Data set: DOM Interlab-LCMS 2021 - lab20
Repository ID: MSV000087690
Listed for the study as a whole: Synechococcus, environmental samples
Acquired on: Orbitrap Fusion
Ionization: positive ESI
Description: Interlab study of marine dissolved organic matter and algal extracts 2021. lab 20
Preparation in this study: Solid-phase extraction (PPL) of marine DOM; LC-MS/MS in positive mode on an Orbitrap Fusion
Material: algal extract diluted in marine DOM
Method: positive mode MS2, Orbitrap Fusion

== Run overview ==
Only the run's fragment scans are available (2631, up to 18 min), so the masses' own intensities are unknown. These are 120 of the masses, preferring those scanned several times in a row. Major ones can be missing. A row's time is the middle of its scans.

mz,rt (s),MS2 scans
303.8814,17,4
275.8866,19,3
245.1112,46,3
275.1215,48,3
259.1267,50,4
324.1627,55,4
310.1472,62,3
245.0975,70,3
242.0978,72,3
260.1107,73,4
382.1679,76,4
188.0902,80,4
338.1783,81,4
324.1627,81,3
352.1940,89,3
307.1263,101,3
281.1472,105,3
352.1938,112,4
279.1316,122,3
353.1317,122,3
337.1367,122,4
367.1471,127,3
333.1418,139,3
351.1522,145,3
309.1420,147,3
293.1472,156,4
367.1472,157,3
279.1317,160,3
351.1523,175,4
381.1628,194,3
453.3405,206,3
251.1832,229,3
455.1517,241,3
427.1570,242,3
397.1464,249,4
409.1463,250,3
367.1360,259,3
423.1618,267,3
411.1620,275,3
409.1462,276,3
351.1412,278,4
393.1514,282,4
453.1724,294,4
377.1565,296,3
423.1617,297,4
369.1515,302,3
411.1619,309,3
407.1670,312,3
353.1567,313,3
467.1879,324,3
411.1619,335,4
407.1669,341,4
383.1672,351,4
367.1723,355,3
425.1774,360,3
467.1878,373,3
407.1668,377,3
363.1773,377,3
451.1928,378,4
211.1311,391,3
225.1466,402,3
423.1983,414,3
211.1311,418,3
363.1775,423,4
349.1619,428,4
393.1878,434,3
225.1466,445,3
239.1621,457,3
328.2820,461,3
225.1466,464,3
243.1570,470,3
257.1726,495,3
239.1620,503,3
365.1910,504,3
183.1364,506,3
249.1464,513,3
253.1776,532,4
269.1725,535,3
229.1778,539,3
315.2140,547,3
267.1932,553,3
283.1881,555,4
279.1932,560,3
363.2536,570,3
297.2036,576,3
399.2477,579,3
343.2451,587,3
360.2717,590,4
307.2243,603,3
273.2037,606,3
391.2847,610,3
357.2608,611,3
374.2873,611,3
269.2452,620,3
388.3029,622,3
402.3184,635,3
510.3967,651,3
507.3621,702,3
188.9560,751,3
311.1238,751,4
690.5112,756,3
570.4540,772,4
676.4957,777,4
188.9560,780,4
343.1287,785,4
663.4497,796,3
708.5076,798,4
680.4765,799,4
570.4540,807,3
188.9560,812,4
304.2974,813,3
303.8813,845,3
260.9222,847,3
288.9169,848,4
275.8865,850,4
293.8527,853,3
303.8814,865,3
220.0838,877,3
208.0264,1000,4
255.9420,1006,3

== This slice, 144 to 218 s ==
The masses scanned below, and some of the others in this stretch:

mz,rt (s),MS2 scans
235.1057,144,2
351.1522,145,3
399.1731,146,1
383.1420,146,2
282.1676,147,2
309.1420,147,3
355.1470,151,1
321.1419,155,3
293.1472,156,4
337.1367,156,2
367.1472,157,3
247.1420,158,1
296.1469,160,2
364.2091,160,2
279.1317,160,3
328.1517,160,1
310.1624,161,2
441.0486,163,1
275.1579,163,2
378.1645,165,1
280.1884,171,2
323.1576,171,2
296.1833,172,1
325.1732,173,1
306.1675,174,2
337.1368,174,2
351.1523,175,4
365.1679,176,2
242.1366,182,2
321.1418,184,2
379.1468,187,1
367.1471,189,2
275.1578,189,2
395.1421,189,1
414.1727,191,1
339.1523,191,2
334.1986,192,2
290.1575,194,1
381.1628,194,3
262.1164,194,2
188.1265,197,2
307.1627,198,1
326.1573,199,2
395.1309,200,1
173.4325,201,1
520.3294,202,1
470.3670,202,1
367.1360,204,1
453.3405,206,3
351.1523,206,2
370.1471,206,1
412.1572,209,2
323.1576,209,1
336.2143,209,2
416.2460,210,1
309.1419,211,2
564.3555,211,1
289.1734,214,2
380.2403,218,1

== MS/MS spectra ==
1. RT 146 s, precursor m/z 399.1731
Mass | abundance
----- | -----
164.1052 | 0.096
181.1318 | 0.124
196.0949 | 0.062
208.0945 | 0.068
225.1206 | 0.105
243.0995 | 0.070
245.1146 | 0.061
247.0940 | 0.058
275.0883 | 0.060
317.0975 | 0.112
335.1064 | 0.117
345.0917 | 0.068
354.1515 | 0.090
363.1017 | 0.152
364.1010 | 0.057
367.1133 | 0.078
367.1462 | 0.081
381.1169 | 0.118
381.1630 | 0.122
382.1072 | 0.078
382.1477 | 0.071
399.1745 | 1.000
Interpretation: Best ion formula, uncertain: C18H27N2O8+. This ion alone may not settle the call. Confidence 0.82.
Assigned peaks:
  399.1745 = precursor
  367.1462 = C17H23N2O7+ (CH4O lost)
  354.1515 = C17H24NO7+ (CH3NO lost)
  275.0883 = C15H15O5+
  247.0940 = C14H15O4+
  245.1146 = C15H17O3+
  243.0995 = C15H15O3+
  225.1206 = C11H17N2O3+
  208.0945 = C11H14NO3+
  196.0949 = C10H14NO3+
  181.1318 = C10H17N2O+
  164.1052 = C10H14NO+

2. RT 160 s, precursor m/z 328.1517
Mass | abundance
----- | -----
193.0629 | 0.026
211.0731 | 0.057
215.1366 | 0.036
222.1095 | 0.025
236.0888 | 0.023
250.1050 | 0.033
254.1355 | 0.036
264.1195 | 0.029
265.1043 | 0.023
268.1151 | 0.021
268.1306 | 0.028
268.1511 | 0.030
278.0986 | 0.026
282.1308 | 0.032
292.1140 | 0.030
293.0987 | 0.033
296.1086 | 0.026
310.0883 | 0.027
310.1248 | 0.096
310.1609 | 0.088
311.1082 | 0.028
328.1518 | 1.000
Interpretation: Best ion formula, uncertain: C19H22NO4+.

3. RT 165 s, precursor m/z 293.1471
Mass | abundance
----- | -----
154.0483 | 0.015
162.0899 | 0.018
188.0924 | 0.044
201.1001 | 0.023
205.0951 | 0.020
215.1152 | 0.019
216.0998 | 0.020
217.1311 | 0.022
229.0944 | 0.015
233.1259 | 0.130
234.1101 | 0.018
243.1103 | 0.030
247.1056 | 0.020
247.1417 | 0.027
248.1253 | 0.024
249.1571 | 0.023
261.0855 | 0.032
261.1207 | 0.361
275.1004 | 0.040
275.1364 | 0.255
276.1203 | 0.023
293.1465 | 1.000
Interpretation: The ion is C15H21N2O4+. A better scan would help confirm this. Confidence 0.97.
Assigned peaks:
  293.1465 = precursor
  276.1203 = C15H18NO4+ (NH3 lost)
  275.1364 = C15H19N2O3+ (H2O lost)
  261.1207 = C14H17N2O3+ (CH4O lost)
  249.1571 = C14H21N2O2+ (CO2 lost)
  248.1253 = C14H18NO3+ (CH3NO lost)
  247.1417 = C14H19N2O2+ (CH2O2 lost)
  247.1056 = C13H15N2O3+ (C2H6O lost)
  243.1103 = C14H15N2O2+
  234.1101 = C13H16NO3+ (C2H5NO lost)
  233.1259 = C13H17N2O2+ (C2H4O2 lost)
  229.0944 = C13H13N2O2+
  217.1311 = C13H17N2O+ (C2H4O3 lost)
  216.0998 = C13H14NO2+ (C2H7NO2 lost)
  215.1152 = C13H15N2O+ (C2H6O3 lost)
  205.0951 = C11H13N2O2+ (C4H8O2 lost)
  201.1001 = C12H13N2O+ (C3H8O3 lost)
  188.0924 = C11H12N2O+•
  162.0899 = C10H12NO+
  154.0483 = C7H8NO3+

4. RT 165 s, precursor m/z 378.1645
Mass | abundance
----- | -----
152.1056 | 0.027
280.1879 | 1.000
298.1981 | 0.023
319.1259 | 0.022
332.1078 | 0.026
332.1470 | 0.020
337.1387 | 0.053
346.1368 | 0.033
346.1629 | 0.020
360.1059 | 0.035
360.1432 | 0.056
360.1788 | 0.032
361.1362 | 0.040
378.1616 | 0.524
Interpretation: Mass differences fit H3PO4 to 280.1879. Formula candidates: C16H29NO7P+, score 0.08.

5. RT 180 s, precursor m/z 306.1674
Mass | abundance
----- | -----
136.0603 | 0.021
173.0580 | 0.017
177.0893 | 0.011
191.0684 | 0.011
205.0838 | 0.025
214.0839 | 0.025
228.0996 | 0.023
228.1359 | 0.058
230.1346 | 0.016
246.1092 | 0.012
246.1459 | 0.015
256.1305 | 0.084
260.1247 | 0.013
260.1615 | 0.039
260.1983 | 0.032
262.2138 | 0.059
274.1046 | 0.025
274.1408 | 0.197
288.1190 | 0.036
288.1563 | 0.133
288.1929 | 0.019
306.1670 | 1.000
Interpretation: C17H24NO4+; most likely C17H23NO4 as [M+H]+. No structure assigned. Confidence 0.87.
Ranked candidates for C17H23NO4 [M+H]+:
  COC1CC=C2CCN3CCCC4(O)COC(=O)C=C4C23C1: 0.20
  COC1CC=C2CCN3CCCC4(CO)OC(=O)C=C4C23C1: 0.06
  CCC1=CC2CC3(OC(=O)C=C13)C1CCC(C(OC)OC)N21: 0.04
  COC(=O)CCC1CC2=CC(=O)OC23CC1N1CCCCC13 (in silico): 0.03
  not listed: 0.67
Assigned peaks:
  306.1670 = precursor
  288.1563 = C17H22NO3+ (H2O lost)
  274.1408 = C16H20NO3+ (CH4O lost)
  260.1615 = C16H22NO2+ (CH2O2 lost)
  260.1247 = C15H18NO3+ (C2H6O lost)
  256.1305 = C16H18NO2+
  246.1459 = C15H20NO2+ (C2H4O2 lost)
  246.1092 = C14H16NO3+ (C3H8O lost)
  228.1359 = C15H18NO+ (C2H6O3 lost)
  228.0996 = C14H14NO2+
  205.0838 = C12H13O3+
  191.0684 = C11H11O3+
  177.0893 = C11H13O2+
  173.0580 = C11H9O2+

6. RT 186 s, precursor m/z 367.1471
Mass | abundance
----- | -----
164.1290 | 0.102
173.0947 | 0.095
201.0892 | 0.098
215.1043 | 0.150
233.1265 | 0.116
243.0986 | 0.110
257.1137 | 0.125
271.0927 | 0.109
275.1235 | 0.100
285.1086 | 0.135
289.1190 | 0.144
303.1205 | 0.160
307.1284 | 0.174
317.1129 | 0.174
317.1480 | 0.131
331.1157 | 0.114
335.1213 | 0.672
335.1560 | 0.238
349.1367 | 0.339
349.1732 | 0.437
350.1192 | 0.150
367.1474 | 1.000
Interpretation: C17H23N2O7+; most likely C17H22N2O7 as [M+H]+. No structure assigned. A better scan would help confirm this. Confidence 0.79.
Assigned peaks:
  367.1474 = precursor
  350.1192 = C17H20NO7+ (NH3 lost)
  349.1367 = C17H21N2O6+ (H2O lost)
  335.1213 = C16H19N2O6+ (CH4O lost)
  257.1137 = C16H17O3+
  243.0986 = C15H15O3+
  233.1265 = C13H17N2O2+
  215.1043 = C14H15O2+
  201.0892 = C13H13O2+
  173.0947 = C12H13O+
  164.1290 = C10H16N2+•

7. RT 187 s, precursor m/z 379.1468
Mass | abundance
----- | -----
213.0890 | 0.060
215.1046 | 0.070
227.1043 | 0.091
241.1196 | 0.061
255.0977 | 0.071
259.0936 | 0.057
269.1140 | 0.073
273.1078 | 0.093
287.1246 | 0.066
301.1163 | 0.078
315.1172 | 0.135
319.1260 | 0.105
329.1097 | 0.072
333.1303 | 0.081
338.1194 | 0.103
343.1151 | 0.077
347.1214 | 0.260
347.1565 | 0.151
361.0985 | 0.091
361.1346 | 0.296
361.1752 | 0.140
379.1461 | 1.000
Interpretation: Best ion formula, uncertain: C18H23N2O7+. A better scan would help confirm this.

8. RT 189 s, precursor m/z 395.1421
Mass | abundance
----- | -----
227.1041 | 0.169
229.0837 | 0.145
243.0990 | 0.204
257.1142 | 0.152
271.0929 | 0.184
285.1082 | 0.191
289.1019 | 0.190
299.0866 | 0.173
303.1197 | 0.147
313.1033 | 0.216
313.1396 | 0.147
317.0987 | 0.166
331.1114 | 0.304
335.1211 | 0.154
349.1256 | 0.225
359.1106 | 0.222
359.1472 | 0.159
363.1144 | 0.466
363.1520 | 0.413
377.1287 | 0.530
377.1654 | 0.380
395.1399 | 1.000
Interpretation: Mass differences fit CH4O to 363.1144, C2H4O2 to 335.1211.

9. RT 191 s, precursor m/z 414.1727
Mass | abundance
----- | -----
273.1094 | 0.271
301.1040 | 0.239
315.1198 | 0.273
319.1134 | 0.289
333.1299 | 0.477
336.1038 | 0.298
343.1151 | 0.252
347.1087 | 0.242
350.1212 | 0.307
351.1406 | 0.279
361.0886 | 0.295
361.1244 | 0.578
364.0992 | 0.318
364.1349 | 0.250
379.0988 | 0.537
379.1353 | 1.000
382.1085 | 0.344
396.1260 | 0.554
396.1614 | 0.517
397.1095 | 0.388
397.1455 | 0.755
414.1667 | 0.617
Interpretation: Mass differences fit NH3 to 397.1455, H2O to 396.1614, H2O + NH3 to 379.1353. Formula candidates: C19H28NO9+, score 0.85. Under C19H28NO9+: fragment formulas: 397.1455 C19H25O9+, 396.1614 C19H26NO8+, 379.1353 C19H23O8+, 364.1349 C18H22NO7+, 361.1244 C19H21O7+, 351.1406 C18H23O7+, 347.1087 C18H19O7+, 343.1151 C19H19O6+, 336.1038 C16H18NO7+, 333.1299 C18H21O6+, 315.1198 C18H19O5+, 301.1040 C17H17O5+, 273.1094 C16H17O4+.

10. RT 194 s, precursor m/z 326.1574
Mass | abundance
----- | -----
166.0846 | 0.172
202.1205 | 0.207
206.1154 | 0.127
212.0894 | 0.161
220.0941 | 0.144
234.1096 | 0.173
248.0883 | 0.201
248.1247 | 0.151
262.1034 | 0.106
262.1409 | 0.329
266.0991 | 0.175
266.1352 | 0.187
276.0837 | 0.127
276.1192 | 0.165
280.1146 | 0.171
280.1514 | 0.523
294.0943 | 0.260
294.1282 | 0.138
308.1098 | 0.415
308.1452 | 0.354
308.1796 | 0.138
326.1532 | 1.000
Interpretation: Mass differences fit CH2O2 to 280.1514, C2H6O to 280.1146, C2H4O2 to 266.1352, CH2O2 + H2O to 262.1409. By mass alone: 166.0846 C9H12NO2+.

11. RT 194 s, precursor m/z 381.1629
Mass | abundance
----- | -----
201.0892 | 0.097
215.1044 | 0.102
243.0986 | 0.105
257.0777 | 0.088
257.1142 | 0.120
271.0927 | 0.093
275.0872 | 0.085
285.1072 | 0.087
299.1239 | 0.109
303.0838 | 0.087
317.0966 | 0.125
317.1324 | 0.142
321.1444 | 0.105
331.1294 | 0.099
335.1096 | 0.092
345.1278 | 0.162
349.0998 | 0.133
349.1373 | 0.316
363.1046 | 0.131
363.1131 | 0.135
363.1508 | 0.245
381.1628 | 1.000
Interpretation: Best ion formula, uncertain: C18H25N2O7+. This ion alone may not settle the call. Confidence 0.74.
Assigned peaks:
  381.1628 = precursor
  363.1508 = C18H23N2O6+ (H2O lost)
  335.1096 = C17H19O7+ (CH6N2 lost)
  303.0838 = C16H15O6+
  257.1142 = C16H17O3+
  257.0777 = C15H13O4+
  243.0986 = C15H15O3+
  215.1044 = C14H15O2+
  201.0892 = C13H13O2+

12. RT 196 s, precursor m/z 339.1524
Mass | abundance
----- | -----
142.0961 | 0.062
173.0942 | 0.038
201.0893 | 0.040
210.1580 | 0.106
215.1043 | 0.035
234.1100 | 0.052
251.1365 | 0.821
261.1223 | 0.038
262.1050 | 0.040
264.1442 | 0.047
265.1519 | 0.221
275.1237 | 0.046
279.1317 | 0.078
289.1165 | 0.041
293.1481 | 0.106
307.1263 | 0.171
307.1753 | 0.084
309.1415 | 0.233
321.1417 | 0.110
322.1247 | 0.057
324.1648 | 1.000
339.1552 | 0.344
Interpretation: The ion is C16H23N2O6+. A better scan would help confirm this. Confidence 0.92.
Assigned peaks:
  339.1552 = precursor
  322.1247 = C16H20NO6+ (NH3 lost)
  321.1417 = C16H21N2O5+ (H2O lost)
  309.1415 = C15H21N2O5+ (CH2O lost)
  307.1263 = C15H19N2O5+ (CH4O lost)
  279.1317 = C14H19N2O4+ (C2H4O2 lost)
  265.1519 = C14H21N2O3+ (C2H2O3 lost)
  262.1050 = C14H16NO4+ (C2H7NO2 lost)
  251.1365 = C13H19N2O3+ (C3H4O3 lost)
  234.1100 = C13H16NO3+

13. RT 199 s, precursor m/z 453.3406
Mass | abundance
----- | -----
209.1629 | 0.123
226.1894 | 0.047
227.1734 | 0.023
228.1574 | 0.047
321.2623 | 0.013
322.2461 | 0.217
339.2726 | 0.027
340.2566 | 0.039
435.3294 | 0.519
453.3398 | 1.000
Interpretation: Tentatively O=C1CCCCCNC(=O)CCCCCNC(=O)CCCCCNC(=O)CCCCCN1 (C24H44N4O4, [M+H]+). Confidence 0.64.
Ranked candidates for C24H44N4O4 [M+H]+:
  O=C1CCCCCNC(=O)CCCCCNC(=O)CCCCCNC(=O)CCCCCN1: 0.64
  not listed: 0.36
Assigned peaks:
  453.3398 = precursor
  435.3294 = C24H43N4O3+ (H2O lost)
  340.2566 = C18H34N3O3+
  339.2726 = C18H35N4O2+
  322.2461 = C18H32N3O2+
  228.1574 = C12H22NO3+
  227.1734 = C12H23N2O2+
  226.1894 = C12H24N3O+
  209.1629 = C12H21N2O+

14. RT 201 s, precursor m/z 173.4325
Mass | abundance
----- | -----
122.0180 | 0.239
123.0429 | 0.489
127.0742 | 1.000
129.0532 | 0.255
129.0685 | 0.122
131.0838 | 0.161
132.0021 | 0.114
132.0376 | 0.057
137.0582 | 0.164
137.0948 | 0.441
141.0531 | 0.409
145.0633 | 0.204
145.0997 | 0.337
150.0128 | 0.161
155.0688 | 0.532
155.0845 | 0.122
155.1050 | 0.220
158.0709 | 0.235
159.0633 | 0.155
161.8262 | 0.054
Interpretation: Unknown.

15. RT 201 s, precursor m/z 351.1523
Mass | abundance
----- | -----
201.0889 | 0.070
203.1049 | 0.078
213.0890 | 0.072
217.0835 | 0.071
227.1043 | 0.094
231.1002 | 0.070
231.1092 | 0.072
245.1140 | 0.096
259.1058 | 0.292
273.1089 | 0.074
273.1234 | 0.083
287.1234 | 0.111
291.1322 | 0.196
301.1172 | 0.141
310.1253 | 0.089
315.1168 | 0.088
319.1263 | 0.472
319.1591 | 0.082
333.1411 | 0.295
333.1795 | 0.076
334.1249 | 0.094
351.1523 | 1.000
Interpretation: The ion is C17H23N2O6+. A better scan would help confirm this. Confidence 0.98.
Assigned peaks:
  351.1523 = precursor
  334.1249 = C17H20NO6+ (NH3 lost)
  333.1411 = C17H21N2O5+ (H2O lost)
  319.1263 = C16H19N2O5+ (CH4O lost)
  310.1253 = C15H20NO6+ (C2H3N lost)
  273.1089 = C16H17O4+ (CH6N2O2 lost)
  259.1058 = C14H15N2O3+ (C3H8O3 lost)
  245.1140 = C15H17O3+
  231.1002 = C14H15O3+
  227.1043 = C15H15O2+
  217.0835 = C13H13O3+
  213.0890 = C14H13O2+
  203.1049 = C13H15O2+
  201.0889 = C13H13O2+

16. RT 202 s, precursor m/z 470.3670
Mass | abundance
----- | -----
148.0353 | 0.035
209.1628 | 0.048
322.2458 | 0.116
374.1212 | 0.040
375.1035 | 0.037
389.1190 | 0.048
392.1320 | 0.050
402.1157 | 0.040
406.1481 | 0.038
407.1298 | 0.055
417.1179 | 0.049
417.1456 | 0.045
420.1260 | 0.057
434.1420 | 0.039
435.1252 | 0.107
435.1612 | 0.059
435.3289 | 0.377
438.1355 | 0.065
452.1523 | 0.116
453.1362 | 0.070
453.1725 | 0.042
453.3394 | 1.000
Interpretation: Comes out with scan 13, and the two masses fit one molecule, C24H44N4O4, as [M+H]+ there and [M+NH4]+ here. Tentatively O=C1CCCCCNC(=O)CCCCCNC(=O)CCCCCNC(=O)CCCCCN1 (C24H44N4O4, [M+NH4]+). A better scan would help confirm this. Confidence 0.53.
Ranked candidates for C24H44N4O4 [M+NH4]+:
  O=C1CCCCCNC(=O)CCCCCNC(=O)CCCCCNC(=O)CCCCCN1: 0.53
  not listed: 0.47
Assigned peaks:
  453.3394 = C24H45N4O4+ (NH3 lost)
  435.3289 = C24H43N4O3+ (H2O + NH3 lost)
  322.2458 = C18H32N3O2+
  209.1628 = C12H21N2O+

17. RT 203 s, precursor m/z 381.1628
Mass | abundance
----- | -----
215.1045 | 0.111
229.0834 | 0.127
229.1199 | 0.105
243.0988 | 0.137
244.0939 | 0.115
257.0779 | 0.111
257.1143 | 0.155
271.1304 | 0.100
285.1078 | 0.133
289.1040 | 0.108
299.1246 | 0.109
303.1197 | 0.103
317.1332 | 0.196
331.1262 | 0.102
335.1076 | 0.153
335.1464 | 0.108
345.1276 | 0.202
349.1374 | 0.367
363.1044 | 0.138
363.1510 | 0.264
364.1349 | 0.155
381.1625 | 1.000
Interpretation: Mass differences fit NH3 to 364.1349, H2O to 363.1510, CH4O to 349.1374.

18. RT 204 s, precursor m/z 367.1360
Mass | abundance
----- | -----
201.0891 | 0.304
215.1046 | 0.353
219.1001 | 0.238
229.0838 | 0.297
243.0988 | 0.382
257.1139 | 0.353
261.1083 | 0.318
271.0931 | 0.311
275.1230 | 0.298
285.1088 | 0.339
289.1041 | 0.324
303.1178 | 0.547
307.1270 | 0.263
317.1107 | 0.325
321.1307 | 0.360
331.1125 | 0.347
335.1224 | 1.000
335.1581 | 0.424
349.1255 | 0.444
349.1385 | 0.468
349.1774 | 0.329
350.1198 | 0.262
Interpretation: C18H23O8+; most likely C18H22O8 as [M+H]+. No structure assigned. Confidence 0.89.
Assigned peaks:
  349.1255 = C18H21O7+ (H2O lost)
  321.1307 = C17H21O6+ (CH2O2 lost)
  289.1041 = C16H17O5+ (C2H6O3 lost)
  285.1088 = C17H17O4+
  271.0931 = C16H15O4+
  257.1139 = C16H17O3+
  243.0988 = C15H15O3+
  229.0838 = C14H13O3+
  219.1001 = C13H15O3+
  215.1046 = C14H15O2+
  201.0891 = C13H13O2+

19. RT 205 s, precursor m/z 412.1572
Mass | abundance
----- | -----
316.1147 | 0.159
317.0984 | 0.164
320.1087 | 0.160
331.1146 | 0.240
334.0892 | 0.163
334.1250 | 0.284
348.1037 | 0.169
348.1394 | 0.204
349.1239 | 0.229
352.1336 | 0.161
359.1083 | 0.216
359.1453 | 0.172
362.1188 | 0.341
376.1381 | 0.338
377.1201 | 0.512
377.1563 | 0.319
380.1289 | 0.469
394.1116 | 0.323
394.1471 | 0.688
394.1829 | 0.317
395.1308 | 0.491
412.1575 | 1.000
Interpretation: Best ion formula, uncertain: C19H26NO9+.

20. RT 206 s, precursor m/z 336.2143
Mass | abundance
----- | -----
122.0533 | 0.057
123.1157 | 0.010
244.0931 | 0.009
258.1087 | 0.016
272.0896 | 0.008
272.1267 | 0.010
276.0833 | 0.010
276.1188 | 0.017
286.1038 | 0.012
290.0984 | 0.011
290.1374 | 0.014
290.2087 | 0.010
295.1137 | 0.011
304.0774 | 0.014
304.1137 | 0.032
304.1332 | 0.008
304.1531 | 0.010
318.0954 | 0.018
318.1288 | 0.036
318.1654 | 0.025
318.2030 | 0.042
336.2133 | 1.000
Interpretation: Best ion formula, uncertain: C19H30NO4+. A better scan would help confirm this.

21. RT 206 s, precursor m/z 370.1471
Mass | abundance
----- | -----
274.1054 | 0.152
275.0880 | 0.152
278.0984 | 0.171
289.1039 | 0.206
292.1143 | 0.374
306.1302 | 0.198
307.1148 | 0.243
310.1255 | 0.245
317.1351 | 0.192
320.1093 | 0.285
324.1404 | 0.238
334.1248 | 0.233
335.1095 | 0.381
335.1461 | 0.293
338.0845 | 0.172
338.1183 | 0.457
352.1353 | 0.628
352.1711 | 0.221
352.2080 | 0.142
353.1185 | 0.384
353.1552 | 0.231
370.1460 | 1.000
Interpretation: Best ion formula, uncertain: C17H24NO8+. Confidence 0.89.
Assigned peaks:
  370.1460 = precursor
  352.1353 = C17H22NO7+ (H2O lost)
  335.1095 = C17H19O7+ (H2O + NH3 lost)
  334.1248 = C17H20NO6+ (2 H2O lost)
  324.1404 = C16H22NO6+ (CH2O2 lost)
  320.1093 = C16H18NO6+
  310.1255 = C15H20NO6+ (C2H4O2 lost)
  307.1148 = C16H19O6+ (CH5NO2 lost)
  306.1302 = C16H20NO5+ (CH2O2 + H2O lost)
  292.1143 = C15H18NO5+ (C2H6O3 lost)
  289.1039 = C16H17O5+
  275.0880 = C15H15O5+
  274.1054 = C15H16NO4+

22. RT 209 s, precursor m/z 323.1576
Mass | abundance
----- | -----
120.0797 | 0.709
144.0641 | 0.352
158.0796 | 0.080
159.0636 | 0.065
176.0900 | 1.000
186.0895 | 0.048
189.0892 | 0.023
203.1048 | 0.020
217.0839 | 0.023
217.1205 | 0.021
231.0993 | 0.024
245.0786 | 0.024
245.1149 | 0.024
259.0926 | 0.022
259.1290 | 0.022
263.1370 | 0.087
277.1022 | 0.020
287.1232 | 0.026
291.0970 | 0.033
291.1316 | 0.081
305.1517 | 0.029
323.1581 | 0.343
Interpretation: Likely COC(=O)CCC(NC(=O)C(N)Cc1ccccc1)C(=O)OC or a close isomer (C16H22N2O5, [M+H]+). Confidence 0.71. Likely class: Carboxylic acids and derivatives.
Assigned peaks:
  323.1581 = precursor
  291.1316 = C15H19N2O4+ (CH4O lost)
  263.1370 = C14H19N2O3+ (C2H4O2 lost)
  186.0895 = C12H12NO+
  176.0900 = C7H14NO4+
  159.0636 = C7H11O4+
  158.0796 = C7H12NO3+
  144.0641 = C6H10NO3+
  120.0797 = C8H10N+

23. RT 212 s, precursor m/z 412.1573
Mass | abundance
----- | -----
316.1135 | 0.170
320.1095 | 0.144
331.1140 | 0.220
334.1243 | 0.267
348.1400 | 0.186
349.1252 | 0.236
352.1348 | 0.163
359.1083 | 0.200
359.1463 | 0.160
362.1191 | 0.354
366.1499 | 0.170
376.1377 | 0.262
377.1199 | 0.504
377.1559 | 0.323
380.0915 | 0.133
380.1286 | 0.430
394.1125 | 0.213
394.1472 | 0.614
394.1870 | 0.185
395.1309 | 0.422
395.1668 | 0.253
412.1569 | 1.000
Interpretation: Best ion formula, uncertain: C19H26NO9+. Confidence 0.76.
Assigned peaks:
  412.1569 = precursor
  395.1309 = C19H23O9+ (NH3 lost)
  377.1199 = C19H21O8+ (H2O + NH3 lost)
  362.1191 = C18H20NO7+
  359.1083 = C19H19O7+ (2 H2O + NH3 lost)
  352.1348 = C17H22NO7+ (C2H4O2 lost)
  349.1252 = C18H21O7+ (CH5NO2 lost)
  348.1400 = C18H22NO6+ (CH2O2 + H2O lost)
  334.1243 = C17H20NO6+ (C2H6O3 lost)
  331.1140 = C18H19O6+
  320.1095 = C16H18NO6+ (C3H8O3 lost)

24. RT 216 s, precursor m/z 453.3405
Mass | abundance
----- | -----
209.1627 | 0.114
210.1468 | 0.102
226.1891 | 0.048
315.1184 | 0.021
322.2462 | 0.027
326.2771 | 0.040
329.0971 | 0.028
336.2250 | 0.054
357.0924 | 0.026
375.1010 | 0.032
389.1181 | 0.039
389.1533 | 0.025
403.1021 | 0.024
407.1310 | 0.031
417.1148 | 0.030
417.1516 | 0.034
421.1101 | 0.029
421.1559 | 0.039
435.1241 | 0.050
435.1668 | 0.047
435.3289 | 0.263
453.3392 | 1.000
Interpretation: Best ion formula, uncertain: C24H45N4O4+. A better scan would help confirm this. Confidence 0.81.
Assigned peaks:
  453.3392 = precursor
  435.3289 = C24H43N4O3+ (H2O lost)
  336.2250 = C18H30N3O3+
  326.2771 = C18H36N3O2+
  322.2462 = C18H32N3O2+
  226.1891 = C12H24N3O+
  210.1468 = C12H20NO2+
  209.1627 = C12H21N2O+

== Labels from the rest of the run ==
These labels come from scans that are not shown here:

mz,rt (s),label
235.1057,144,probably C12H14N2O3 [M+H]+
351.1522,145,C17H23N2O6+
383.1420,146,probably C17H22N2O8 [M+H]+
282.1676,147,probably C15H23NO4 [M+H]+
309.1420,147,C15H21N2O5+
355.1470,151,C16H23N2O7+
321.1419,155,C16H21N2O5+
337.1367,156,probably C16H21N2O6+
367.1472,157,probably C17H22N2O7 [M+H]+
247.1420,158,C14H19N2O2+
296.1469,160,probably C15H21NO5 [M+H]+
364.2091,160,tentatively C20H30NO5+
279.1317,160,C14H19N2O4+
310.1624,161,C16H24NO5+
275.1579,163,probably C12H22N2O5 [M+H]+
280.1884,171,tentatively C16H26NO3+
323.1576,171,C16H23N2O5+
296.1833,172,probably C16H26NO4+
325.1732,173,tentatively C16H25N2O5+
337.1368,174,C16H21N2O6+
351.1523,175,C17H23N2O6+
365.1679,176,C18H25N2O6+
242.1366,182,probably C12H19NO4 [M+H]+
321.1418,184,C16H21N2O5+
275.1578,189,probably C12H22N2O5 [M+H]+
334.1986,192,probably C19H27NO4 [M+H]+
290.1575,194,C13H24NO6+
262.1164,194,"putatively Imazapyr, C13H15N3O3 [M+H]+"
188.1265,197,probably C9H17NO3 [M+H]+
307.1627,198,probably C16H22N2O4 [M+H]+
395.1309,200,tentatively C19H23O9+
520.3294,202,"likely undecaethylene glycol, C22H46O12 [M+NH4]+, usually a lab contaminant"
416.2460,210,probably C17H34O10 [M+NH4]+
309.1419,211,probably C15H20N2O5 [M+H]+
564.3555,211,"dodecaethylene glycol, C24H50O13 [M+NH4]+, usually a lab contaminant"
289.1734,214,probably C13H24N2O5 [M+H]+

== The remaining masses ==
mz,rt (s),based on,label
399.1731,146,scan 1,tentatively C18H27N2O8+
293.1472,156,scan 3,probably C15H21N2O4+
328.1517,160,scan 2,tentatively C19H22NO4+
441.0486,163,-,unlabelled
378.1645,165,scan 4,unlabelled
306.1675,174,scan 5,probably C17H23NO4 [M+H]+
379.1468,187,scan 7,tentatively C18H23N2O7+
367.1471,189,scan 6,probably C17H22N2O7 [M+H]+
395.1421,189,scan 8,unlabelled
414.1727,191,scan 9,unlabelled
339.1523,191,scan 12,probably C16H23N2O6+
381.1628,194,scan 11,tentatively C18H25N2O7+
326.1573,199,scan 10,unlabelled
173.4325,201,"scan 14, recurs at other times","unlabelled (perhaps background, or a peak's tail)"
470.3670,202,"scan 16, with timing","probably [M+NH4]+ of the molecule that gives 453.3405 (tentatively O=C1CCCCCNC(=O)CCCCCNC(=O)CCCCCNC(=O)CCCCCN1), usually a lab contaminant"
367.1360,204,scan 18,probably C18H22O8 [M+H]+
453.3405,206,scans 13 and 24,"tentatively O=C1CCCCCNC(=O)CCCCCNC(=O)CCCCCNC(=O)CCCCCN1, C24H44N4O4 [M+H]+, usually a lab contaminant"
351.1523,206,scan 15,probably C17H23N2O6+
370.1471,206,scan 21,tentatively C17H24NO8+
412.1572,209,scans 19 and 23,tentatively C19H26NO9+
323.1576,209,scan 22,"likely COC(=O)CCC(NC(=O)C(N)Cc1ccccc1)C(=O)OC or an isomer, C16H22N2O5 [M+H]+"
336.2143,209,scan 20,tentatively C19H30NO4+
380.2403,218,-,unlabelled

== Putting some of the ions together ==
- At 206 s, 2 masses probably come from one molecule, tentatively O=C1CCCCCNC(=O)CCCCCNC(=O)CCCCCNC(=O)CCCCCN1 (C24H44N4O4), usually a lab contaminant: 453.3405 [M+H]+ and 470.3670 [M+NH4]+.